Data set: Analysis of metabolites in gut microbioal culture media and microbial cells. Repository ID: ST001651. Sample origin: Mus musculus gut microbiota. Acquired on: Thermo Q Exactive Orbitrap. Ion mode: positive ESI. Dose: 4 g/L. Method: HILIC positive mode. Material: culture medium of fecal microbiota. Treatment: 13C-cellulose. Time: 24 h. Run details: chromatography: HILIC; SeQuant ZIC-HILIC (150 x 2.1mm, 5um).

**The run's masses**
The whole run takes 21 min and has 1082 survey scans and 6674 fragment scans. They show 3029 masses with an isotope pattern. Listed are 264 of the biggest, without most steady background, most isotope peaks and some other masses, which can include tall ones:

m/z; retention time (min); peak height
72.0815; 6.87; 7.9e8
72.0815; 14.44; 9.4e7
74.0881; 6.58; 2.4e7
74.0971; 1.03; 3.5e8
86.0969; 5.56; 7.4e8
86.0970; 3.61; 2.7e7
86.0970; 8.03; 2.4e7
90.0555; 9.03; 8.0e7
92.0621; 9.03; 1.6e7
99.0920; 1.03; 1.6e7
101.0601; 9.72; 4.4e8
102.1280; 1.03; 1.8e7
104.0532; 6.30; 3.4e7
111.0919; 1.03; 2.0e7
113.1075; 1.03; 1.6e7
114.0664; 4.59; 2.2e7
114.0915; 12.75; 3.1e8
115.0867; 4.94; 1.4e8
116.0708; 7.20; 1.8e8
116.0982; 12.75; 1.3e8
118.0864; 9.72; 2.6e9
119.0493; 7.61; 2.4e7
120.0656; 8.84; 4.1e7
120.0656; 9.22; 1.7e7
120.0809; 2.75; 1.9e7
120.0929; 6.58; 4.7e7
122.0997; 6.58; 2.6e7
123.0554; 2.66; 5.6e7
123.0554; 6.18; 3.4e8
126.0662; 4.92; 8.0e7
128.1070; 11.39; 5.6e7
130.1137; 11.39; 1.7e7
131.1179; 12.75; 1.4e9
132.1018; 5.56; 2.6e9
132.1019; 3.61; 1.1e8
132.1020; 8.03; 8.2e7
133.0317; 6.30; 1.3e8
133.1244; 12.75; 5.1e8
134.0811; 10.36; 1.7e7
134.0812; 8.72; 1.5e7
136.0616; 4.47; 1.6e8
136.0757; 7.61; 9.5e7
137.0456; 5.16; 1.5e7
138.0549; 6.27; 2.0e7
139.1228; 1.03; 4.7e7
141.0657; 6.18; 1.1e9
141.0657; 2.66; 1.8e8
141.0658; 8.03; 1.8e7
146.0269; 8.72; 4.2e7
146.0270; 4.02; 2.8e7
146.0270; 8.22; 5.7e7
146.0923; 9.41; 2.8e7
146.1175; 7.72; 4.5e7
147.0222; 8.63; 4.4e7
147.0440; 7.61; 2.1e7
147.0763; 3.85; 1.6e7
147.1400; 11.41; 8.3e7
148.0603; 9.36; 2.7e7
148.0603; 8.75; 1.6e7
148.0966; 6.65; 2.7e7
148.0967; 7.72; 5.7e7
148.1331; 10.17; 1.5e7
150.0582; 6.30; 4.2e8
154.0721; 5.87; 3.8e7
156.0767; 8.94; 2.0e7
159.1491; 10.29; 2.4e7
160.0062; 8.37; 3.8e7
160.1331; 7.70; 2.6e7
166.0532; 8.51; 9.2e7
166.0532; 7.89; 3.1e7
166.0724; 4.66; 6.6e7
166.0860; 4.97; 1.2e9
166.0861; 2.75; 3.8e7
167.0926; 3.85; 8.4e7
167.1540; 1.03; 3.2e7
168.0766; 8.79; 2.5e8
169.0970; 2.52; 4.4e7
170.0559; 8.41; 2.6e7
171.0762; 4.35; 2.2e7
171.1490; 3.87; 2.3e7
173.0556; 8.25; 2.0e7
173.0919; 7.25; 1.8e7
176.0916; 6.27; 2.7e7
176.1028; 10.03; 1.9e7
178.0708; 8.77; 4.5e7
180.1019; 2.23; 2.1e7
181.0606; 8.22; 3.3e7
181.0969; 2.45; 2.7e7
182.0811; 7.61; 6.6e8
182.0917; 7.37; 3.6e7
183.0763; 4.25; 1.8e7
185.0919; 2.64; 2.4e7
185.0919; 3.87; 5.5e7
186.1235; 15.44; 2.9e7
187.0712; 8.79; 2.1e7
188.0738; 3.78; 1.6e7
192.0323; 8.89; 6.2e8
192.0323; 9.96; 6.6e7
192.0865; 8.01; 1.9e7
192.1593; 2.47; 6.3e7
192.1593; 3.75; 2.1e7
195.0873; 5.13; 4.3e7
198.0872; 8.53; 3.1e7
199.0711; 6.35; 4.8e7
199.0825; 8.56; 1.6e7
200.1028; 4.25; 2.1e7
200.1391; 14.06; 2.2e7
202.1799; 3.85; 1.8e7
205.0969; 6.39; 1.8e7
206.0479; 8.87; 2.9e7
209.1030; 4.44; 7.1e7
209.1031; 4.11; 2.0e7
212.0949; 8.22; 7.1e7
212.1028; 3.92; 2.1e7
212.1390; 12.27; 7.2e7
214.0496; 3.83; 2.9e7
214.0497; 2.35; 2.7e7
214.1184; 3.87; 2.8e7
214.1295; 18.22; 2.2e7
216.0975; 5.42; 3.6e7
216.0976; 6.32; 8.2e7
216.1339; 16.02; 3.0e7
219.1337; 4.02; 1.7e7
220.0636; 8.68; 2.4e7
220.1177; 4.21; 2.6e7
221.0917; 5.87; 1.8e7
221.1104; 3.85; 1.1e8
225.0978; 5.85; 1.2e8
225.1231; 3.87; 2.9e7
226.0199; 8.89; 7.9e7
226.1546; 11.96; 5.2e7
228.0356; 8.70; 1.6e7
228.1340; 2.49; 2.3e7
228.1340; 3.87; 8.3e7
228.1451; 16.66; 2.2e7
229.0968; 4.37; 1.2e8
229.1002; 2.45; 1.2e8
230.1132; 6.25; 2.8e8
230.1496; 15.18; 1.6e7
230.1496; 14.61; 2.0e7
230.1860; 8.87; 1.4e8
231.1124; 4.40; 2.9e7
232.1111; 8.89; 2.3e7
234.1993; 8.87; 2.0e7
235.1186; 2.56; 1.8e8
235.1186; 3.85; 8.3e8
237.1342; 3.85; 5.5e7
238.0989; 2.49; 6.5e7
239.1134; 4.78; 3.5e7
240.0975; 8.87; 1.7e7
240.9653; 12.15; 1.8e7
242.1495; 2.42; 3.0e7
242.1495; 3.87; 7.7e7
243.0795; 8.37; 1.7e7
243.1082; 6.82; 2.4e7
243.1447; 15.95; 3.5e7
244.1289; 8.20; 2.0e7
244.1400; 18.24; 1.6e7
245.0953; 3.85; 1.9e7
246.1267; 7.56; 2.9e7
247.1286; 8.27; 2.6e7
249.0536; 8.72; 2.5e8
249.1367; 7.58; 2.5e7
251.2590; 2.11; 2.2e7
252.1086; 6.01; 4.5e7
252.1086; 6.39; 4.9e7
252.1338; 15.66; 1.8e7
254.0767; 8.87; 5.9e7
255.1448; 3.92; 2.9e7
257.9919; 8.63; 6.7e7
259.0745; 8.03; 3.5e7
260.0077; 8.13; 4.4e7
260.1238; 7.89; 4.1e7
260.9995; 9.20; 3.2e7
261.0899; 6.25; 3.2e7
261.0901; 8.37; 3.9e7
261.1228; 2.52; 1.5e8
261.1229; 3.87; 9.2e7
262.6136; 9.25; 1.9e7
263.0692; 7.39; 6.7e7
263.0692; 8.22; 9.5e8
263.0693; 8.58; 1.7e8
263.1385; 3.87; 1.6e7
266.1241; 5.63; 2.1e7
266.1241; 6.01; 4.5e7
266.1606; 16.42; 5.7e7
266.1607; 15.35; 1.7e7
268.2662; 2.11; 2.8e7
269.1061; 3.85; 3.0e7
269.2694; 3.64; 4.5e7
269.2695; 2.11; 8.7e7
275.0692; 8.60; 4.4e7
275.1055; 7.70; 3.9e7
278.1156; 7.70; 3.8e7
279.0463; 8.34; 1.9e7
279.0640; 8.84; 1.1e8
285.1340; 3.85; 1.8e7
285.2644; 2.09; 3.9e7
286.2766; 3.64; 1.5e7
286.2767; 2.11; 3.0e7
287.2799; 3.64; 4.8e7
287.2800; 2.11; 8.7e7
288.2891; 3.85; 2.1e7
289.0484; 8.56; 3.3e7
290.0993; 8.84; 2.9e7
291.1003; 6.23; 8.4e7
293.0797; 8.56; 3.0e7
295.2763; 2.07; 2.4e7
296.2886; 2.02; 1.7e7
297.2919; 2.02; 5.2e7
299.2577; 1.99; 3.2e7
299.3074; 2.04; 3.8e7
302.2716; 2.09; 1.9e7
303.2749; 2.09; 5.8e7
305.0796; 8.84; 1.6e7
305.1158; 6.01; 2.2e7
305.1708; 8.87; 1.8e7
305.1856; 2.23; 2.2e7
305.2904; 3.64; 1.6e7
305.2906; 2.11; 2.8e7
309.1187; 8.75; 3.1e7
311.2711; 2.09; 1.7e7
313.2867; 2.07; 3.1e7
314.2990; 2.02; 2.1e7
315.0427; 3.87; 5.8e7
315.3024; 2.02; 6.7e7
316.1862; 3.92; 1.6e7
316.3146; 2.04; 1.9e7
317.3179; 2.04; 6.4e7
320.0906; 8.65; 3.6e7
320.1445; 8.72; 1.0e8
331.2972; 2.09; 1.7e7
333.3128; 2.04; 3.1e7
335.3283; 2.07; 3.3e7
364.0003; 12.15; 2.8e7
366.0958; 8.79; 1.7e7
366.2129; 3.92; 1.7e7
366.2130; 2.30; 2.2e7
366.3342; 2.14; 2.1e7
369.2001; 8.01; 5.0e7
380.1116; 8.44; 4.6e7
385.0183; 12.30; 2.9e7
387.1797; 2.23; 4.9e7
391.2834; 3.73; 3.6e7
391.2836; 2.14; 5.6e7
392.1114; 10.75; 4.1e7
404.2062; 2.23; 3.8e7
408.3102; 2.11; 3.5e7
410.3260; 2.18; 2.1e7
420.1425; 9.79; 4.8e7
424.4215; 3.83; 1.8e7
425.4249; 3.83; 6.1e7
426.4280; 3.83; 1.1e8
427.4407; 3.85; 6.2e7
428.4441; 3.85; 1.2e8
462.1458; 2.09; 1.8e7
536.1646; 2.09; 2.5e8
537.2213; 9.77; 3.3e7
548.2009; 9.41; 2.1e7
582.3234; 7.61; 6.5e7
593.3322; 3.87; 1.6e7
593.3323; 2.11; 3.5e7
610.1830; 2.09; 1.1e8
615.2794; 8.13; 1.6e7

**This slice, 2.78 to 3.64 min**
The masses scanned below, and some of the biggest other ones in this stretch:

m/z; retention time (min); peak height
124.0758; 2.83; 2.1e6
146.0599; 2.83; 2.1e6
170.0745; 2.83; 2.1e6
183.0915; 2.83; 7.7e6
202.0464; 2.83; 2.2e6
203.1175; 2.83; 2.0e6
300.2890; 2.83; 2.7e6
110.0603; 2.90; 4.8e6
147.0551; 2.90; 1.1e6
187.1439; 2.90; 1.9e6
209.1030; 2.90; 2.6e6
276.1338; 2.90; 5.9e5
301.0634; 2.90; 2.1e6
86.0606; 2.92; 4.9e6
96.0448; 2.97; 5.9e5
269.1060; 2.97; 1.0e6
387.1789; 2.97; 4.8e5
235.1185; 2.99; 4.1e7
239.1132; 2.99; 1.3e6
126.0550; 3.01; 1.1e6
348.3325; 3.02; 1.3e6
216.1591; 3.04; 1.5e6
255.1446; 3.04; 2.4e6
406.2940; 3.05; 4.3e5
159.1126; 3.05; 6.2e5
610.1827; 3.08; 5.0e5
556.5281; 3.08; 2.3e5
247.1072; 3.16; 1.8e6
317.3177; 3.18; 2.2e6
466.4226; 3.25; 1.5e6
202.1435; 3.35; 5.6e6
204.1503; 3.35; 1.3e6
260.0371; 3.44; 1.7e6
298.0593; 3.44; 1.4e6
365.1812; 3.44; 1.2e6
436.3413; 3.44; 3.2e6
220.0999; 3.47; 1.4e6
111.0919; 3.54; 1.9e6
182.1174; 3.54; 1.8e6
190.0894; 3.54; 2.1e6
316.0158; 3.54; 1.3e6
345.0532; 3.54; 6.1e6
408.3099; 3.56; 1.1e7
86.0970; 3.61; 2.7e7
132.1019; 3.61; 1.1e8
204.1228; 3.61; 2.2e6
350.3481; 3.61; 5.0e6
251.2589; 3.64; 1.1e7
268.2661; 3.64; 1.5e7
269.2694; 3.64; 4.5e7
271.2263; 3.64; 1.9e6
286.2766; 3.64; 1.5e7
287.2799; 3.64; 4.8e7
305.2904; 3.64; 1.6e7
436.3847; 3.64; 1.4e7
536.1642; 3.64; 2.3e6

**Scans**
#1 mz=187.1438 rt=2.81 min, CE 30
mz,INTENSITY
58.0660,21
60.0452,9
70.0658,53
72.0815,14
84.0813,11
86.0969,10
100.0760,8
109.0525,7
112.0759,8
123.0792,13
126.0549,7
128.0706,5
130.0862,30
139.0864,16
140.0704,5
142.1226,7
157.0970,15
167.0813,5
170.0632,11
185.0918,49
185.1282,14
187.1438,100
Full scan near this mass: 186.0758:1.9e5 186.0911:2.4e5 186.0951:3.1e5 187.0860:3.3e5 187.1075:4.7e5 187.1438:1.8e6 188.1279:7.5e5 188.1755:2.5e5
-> C9H19N2O2+; most likely C9H18N2O2 as [M+H]+. No structure assigned.
Annotated peaks: 187.1438 precursor; 157.0970 C7H13N2O2+; 142.1226 C8H16NO+; 139.0864 C7H11N2O+; 130.0862 C6H12NO2+; 128.0706 C6H10NO2+; 112.0759 C6H10NO+; 109.0525 C6H7NO+•; 100.0760 C5H10NO+; 86.0969 C5H12N+; 84.0813 C5H10N+; 72.0815 C4H10N+; 70.0658 C4H8N+; 60.0452 C2H6NO+; 58.0660 C3H8N+

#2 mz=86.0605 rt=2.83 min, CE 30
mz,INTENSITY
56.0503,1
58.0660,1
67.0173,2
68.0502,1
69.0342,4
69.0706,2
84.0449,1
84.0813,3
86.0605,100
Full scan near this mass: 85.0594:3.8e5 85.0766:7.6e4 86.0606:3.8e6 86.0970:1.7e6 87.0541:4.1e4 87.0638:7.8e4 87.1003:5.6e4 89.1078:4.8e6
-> C4H8NO+; most likely C4H7NO as [M+H]+. No structure assigned.

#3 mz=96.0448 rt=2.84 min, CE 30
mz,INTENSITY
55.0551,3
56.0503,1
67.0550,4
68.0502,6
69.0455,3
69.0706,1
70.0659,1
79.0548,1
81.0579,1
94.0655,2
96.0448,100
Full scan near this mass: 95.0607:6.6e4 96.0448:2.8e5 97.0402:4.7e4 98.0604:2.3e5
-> Ion formula probably C5H6NO+. This spectrum alone may not be enough to confirm it.

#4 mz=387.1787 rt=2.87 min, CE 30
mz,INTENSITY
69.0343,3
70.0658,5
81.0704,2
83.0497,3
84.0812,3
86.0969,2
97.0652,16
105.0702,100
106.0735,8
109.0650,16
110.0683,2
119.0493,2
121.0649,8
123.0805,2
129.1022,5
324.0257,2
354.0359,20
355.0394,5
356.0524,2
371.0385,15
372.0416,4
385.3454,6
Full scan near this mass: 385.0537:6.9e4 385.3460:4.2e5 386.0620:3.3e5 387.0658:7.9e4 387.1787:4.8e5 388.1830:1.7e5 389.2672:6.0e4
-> Tentatively Cc1ccc(C2OC3COC(c4ccc(C)cc4)OC3C(C(O)CO)O2)cc1 (C22H26O6, [M+H]+). A better scan would help confirm this.
Annotated peaks: 121.0649 C8H9O+; 109.0650 C7H9O+; 105.0702 C8H9+; 97.0652 C6H9O+
Structure candidates for C22H26O6 [M+H]+, most likely first: Cc1ccc(C2OC3COC(c4ccc(C)cc4)OC3C(C(O)CO)O2)cc1, p=0.60; Cc1ccccc1C1OC2COC(c3ccccc3C)OC2C(C(O)CO)O1, p=0.03; other, p=0.37

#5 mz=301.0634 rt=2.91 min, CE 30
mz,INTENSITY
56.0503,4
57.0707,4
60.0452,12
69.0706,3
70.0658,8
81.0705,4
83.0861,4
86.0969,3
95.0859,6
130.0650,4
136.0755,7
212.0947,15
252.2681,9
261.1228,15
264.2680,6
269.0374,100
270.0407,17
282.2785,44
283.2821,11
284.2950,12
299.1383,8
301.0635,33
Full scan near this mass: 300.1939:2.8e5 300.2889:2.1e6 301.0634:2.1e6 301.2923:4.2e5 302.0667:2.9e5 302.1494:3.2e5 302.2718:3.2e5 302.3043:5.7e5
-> Precursor loses CH4O to 269.0374. Low-mass fragments fit 95.0859 C7H11+, 70.0658 C4H8N+, 60.0452 C2H6NO+. Formula: undetermined. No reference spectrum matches. The spectrum may be mixed.

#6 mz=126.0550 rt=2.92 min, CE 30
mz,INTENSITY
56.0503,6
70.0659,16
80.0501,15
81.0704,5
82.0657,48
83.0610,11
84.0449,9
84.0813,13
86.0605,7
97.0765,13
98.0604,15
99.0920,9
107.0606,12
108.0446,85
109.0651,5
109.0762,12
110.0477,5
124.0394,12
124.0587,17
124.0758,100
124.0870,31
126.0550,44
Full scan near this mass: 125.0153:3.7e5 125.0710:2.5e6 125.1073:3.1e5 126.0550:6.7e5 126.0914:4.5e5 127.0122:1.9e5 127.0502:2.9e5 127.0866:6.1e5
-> C6H8NO2+; most likely C6H7NO2 as [M+H]+. No structure assigned. The spectrum may be mixed.

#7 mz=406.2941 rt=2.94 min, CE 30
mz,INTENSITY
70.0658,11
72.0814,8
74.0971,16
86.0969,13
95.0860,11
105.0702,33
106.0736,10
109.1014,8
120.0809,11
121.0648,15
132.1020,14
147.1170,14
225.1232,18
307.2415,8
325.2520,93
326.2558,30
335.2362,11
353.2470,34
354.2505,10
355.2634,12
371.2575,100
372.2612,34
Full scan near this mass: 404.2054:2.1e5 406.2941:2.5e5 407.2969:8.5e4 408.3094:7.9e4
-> C24H40NO4+; most likely C24H36O4 as [M+NH4]+. No structure assigned.
Annotated peaks: 371.2575 C24H35O3+; 353.2470 C24H33O2+; 335.2362 C24H31O+; 325.2520 C23H33O+; 307.2415 C23H31+; 147.1170 C11H15+; 121.0648 C8H9O+; 109.1014 C8H13+; 105.0702 C8H9+; 95.0860 C7H11+
Structure candidates for C24H36O4 [M+NH4]+, most likely first: 3,12-Diketocholanic acid, CC(CCC(=O)O)C1CCC2C3CCC4CC(=O)CCC4(C)C3CC(=O)C12C, p=0.24; 3,7-Diketocholanic acid, CC(CCC(=O)O)C1CCC2C3C(=O)CC4CC(=O)CCC4(C)C3CCC12C, p=0.04; other, p=0.72

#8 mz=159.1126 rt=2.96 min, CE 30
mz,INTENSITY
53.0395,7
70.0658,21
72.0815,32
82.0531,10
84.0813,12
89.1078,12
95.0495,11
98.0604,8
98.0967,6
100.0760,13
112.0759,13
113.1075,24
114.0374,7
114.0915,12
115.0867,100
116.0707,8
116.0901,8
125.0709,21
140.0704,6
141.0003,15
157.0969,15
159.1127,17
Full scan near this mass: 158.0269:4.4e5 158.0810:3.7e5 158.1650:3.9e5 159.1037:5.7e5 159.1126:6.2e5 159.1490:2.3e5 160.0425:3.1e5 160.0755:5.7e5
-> C7H15N2O2+; most likely C7H14N2O2 as [M+H]+. No structure assigned.
Annotated peaks: 159.1127 precursor; 125.0709 C6H9N2O+; 116.0707 C5H10NO2+; 115.0867 C5H11N2O+; 114.0915 C6H12NO+; 113.1075 C6H13N2+; 112.0759 C6H10NO+; 100.0760 C5H10NO+; 98.0967 C6H12N+; 98.0604 C5H8NO+; 95.0495 C6H7O+; 89.1078 C4H13N2+; 84.0813 C5H10N+; 72.0815 C4H10N+; 70.0658 C4H8N+; 53.0395 C4H5+

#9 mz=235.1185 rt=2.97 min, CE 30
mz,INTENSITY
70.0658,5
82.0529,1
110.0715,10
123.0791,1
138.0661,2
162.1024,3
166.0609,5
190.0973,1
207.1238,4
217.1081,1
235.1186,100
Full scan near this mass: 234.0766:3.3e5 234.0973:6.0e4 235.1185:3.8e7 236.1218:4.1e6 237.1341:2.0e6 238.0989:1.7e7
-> Neutral formula C11H14N4O2 ([M+H]+); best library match Cyclo(his-pro), SMILES n1c[nH]c(CC2NC(=O)C3CCCN3C2=O)c1.
Annotated peaks: 235.1186 precursor; 217.1081 C11H13N4O+; 207.1238 C10H15N4O+; 190.0973 C10H12N3O+; 166.0609 C7H8N3O2+; 162.1024 C9H12N3+; 138.0661 C6H8N3O+; 110.0715 C5H8N3+ histidine immonium; 70.0658 C4H8N+ pyrrolinium (proline/pyrrolidine immonium)

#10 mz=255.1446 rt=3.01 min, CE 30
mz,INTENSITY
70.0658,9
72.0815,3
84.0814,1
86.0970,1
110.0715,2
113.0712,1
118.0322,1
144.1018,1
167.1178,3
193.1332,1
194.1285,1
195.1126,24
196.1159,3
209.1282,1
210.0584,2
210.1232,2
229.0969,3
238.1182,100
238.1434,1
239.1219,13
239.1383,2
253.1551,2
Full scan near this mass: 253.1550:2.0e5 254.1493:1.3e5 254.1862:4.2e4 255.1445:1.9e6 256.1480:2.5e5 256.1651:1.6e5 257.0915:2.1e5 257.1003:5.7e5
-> C11H19N4O3+; most likely C11H18N4O3 as [M+H]+. No structure assigned.
Annotated peaks: 238.1182 C11H16N3O3+; 195.1126 C10H15N2O2+; 70.0658 C4H8N+
Structure candidates for C11H18N4O3 [M+H]+, most likely first: NC(=O)NCCCC1NC(=O)C2CCCN2C1=O (in silico), p=0.22; other, p=0.78

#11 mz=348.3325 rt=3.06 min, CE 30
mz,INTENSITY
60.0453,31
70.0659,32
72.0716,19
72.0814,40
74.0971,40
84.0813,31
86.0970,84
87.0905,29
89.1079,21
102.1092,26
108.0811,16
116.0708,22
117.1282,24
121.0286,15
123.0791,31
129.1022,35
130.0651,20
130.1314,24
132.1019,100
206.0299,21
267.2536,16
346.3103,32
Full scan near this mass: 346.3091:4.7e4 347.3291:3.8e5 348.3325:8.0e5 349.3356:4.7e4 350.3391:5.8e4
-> Low-mass fragments fit 130.0651 C9H8N+, 117.1282 C7H17O+, 116.0708 C5H10NO2+, 108.0811 C7H10N+, 89.1079 C4H13N2+, 86.0970 C5H12N+, 84.0813 C5H10N+, 74.0971 C4H12N+, 72.0814 C4H10N+, 70.0659 C4H8N+, 60.0453 C2H6NO+. Formula: undetermined. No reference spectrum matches.

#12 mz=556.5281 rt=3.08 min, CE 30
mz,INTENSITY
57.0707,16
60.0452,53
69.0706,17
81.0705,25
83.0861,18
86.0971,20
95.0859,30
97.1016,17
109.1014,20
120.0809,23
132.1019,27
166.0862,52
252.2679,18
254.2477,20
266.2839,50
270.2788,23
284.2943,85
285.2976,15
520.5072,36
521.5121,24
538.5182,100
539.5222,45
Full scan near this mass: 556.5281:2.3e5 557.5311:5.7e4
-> C34H70NO4+; most likely C34H69NO4 as [M+H]+. No structure assigned. Class: Sphingolipids.
Annotated peaks: 538.5182 C34H68NO3+; 520.5072 C34H66NO2+; 284.2943 C18H38NO+; 270.2788 C17H36NO+; 266.2839 C18H36N+; 254.2477 C16H32NO+; 252.2679 C17H34N+; 132.1019 C6H14NO2+; 120.0809 C8H10N+; 109.1014 C8H13+; 97.1016 C7H13+; 95.0859 C7H11+; 86.0971 C5H12N+; 83.0861 C6H11+; 81.0705 C6H9+; 69.0706 C5H9+; 60.0452 C2H6NO+; 57.0707 C4H9+

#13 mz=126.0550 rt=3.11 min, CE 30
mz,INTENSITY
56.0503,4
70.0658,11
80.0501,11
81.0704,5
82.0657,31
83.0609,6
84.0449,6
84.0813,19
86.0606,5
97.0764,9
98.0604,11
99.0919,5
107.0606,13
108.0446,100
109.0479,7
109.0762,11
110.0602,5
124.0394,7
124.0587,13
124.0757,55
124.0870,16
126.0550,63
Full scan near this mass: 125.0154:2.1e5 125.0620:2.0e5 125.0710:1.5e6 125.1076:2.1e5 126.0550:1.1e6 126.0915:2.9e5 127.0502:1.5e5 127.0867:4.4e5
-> Ion formula C6H8NO2+; adduct and structure open. Possibly formed in the source.
Annotated peaks: 126.0550 precursor; 108.0446 C6H6NO+; 98.0604 C5H8NO+; 84.0449 C4H6NO+; 82.0657 C5H8N+; 80.0501 C5H6N+; 70.0658 C4H8N+; 56.0503 C3H6N+

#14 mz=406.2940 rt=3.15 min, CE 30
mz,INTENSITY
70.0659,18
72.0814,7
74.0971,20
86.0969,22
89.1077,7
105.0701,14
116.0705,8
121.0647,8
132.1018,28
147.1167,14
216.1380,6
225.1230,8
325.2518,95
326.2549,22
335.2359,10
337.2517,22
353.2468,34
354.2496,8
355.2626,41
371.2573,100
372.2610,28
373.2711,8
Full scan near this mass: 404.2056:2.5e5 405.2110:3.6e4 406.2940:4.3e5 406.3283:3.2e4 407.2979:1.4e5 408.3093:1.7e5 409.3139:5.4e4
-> Ion formula C24H40NO4+; adduct and structure open.
Annotated peaks: 371.2573 C24H35O3+; 353.2468 C24H33O2+; 335.2359 C24H31O+; 325.2518 C23H33O+; 216.1380 C14H18NO+; 147.1167 C11H15+; 121.0647 C8H9O+; 105.0701 C8H9+

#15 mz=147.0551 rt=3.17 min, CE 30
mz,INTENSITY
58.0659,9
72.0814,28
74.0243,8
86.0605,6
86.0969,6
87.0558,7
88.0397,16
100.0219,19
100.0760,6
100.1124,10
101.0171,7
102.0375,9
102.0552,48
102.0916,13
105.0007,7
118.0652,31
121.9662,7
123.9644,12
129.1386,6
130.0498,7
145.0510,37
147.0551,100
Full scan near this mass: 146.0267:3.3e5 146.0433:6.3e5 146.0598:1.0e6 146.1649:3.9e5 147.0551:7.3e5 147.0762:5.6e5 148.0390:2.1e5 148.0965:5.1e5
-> Low-mass fragments fit 74.0243 C2H4NO2+, 72.0814 C4H10N+. Formula: undetermined. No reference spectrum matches. The spectrum may be mixed.

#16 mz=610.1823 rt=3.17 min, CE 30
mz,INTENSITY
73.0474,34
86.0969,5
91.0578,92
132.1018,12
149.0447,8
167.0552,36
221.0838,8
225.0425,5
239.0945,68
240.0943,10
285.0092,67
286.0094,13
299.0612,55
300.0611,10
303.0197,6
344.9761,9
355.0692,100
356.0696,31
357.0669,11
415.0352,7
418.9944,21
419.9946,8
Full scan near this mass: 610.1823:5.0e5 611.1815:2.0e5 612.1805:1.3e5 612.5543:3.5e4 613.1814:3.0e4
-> Likely siloxane background ion.

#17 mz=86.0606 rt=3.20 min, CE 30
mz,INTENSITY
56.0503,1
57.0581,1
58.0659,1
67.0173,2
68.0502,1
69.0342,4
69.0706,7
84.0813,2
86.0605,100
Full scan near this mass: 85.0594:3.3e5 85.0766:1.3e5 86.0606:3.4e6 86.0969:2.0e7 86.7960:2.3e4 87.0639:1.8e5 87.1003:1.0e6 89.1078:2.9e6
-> C4H8NO+; most likely C4H7NO as [M+H]+. No structure assigned. The spectrum may be mixed.

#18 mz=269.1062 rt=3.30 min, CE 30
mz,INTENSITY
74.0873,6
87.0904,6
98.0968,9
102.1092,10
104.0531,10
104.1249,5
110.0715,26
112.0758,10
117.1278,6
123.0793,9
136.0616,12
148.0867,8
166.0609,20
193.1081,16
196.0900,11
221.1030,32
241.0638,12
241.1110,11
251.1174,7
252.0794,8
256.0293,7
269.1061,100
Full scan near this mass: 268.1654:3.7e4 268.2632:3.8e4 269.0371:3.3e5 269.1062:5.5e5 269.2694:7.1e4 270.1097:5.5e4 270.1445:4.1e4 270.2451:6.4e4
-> Precursor loses NH3 to 252.0794, CO to 241.1110, CH4S to 221.1030. Candidate ion formulas, none certain: C11H17N4O2S+, score 0.85. The first would be C11H16N4O2S as [M+H]+. Under C11H17N4O2S+: peaks explained: 252.0794 C11H14N3O2S+, 241.1110 C10H17N4OS+, 221.1030 C10H13N4O2+, 196.0900 C9H14N3S+, 193.1081 C9H13N4O+, 166.0609 C7H8N3O2+, 148.0867 C8H10N3+, 112.0758 C6H10NO+, 110.0715 C5H8N3+, 104.0531 C4H10NS+, 98.0968 C6H12N+. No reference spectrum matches.

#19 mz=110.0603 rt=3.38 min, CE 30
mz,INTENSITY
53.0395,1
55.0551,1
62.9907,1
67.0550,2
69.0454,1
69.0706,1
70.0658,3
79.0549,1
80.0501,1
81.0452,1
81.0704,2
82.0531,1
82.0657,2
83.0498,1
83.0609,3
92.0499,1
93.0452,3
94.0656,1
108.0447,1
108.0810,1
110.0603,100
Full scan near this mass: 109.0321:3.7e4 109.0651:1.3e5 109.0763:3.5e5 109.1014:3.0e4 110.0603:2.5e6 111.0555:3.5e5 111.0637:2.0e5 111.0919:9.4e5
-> C6H8NO+; most likely C6H7NO as [M+H]+. No structure assigned.

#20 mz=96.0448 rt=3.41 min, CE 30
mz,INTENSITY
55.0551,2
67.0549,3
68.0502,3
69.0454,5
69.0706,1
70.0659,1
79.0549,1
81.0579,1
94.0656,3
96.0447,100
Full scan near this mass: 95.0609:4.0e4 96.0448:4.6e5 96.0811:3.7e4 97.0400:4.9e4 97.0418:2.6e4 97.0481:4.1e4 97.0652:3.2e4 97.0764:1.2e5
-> Ion formula probably C5H6NO+. This spectrum alone may not be enough to confirm it.

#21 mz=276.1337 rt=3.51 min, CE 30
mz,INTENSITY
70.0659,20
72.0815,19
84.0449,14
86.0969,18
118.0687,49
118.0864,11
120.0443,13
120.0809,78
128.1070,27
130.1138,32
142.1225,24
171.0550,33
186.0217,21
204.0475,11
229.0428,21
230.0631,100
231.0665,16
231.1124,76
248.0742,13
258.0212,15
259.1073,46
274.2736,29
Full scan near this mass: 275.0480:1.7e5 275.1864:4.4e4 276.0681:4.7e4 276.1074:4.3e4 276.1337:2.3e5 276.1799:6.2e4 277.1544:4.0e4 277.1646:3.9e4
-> Ion formula probably C14H18N3O3+. A better scan would help confirm this.
Annotated peaks: 259.1073 C14H15N2O3+; 231.1124 C13H15N2O2+; 171.0550 C10H7N2O+; 128.1070 C7H14NO+; 120.0809 C8H10N+; 120.0443 C7H6NO+; 118.0864 C5H12NO2+; 86.0969 C5H12N+; 84.0449 C4H6NO+; 72.0815 C4H10N+; 70.0659 C4H8N+

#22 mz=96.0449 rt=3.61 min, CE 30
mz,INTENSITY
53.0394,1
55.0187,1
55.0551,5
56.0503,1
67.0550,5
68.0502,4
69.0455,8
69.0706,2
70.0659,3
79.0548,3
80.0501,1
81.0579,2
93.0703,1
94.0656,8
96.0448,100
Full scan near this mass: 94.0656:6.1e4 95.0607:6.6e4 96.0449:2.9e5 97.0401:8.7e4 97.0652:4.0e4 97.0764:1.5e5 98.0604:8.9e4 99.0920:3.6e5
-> Ion formula probably C5H6NO+. Possibly formed in the source.

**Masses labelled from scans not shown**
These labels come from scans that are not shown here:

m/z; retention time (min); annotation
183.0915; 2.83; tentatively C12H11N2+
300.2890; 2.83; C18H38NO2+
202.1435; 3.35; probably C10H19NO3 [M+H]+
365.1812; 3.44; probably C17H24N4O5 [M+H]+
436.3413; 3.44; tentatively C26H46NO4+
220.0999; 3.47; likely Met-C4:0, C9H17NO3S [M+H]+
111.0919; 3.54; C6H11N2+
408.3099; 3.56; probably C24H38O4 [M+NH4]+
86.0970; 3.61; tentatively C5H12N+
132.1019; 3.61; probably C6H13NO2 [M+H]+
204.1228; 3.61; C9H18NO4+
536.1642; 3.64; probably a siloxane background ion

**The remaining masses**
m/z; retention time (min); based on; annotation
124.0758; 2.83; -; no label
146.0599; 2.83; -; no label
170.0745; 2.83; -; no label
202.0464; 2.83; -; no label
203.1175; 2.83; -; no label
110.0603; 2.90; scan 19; probably C6H7NO [M+H]+
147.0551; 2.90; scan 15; no label
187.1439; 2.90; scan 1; probably C9H18N2O2 [M+H]+
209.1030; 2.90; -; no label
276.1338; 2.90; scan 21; tentatively C14H18N3O3+
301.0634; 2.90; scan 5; no label
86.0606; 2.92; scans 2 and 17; probably C4H7NO [M+H]+
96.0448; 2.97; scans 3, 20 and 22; tentatively C5H6NO+
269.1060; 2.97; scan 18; no label
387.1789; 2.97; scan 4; tentatively Cc1ccc(C2OC3COC(c4ccc(C)cc4)OC3C(C(O)CO)O2)cc1, C22H26O6 [M+H]+
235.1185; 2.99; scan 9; putatively Cyclo(his-pro), C11H14N4O2 [M+H]+
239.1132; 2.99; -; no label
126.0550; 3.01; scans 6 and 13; probably C6H7NO2 [M+H]+ (the spectrum may be mixed)
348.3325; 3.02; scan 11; no label
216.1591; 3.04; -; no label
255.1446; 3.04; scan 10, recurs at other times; probably C11H18N4O3 [M+H]+ (perhaps background, or a peak's tail)
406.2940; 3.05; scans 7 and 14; probably C24H36O4 [M+NH4]+
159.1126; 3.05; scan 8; probably C7H14N2O2 [M+H]+
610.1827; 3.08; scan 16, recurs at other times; probably a siloxane background ion (perhaps background, or a peak's tail)
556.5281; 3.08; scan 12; probably C34H69NO4 [M+H]+
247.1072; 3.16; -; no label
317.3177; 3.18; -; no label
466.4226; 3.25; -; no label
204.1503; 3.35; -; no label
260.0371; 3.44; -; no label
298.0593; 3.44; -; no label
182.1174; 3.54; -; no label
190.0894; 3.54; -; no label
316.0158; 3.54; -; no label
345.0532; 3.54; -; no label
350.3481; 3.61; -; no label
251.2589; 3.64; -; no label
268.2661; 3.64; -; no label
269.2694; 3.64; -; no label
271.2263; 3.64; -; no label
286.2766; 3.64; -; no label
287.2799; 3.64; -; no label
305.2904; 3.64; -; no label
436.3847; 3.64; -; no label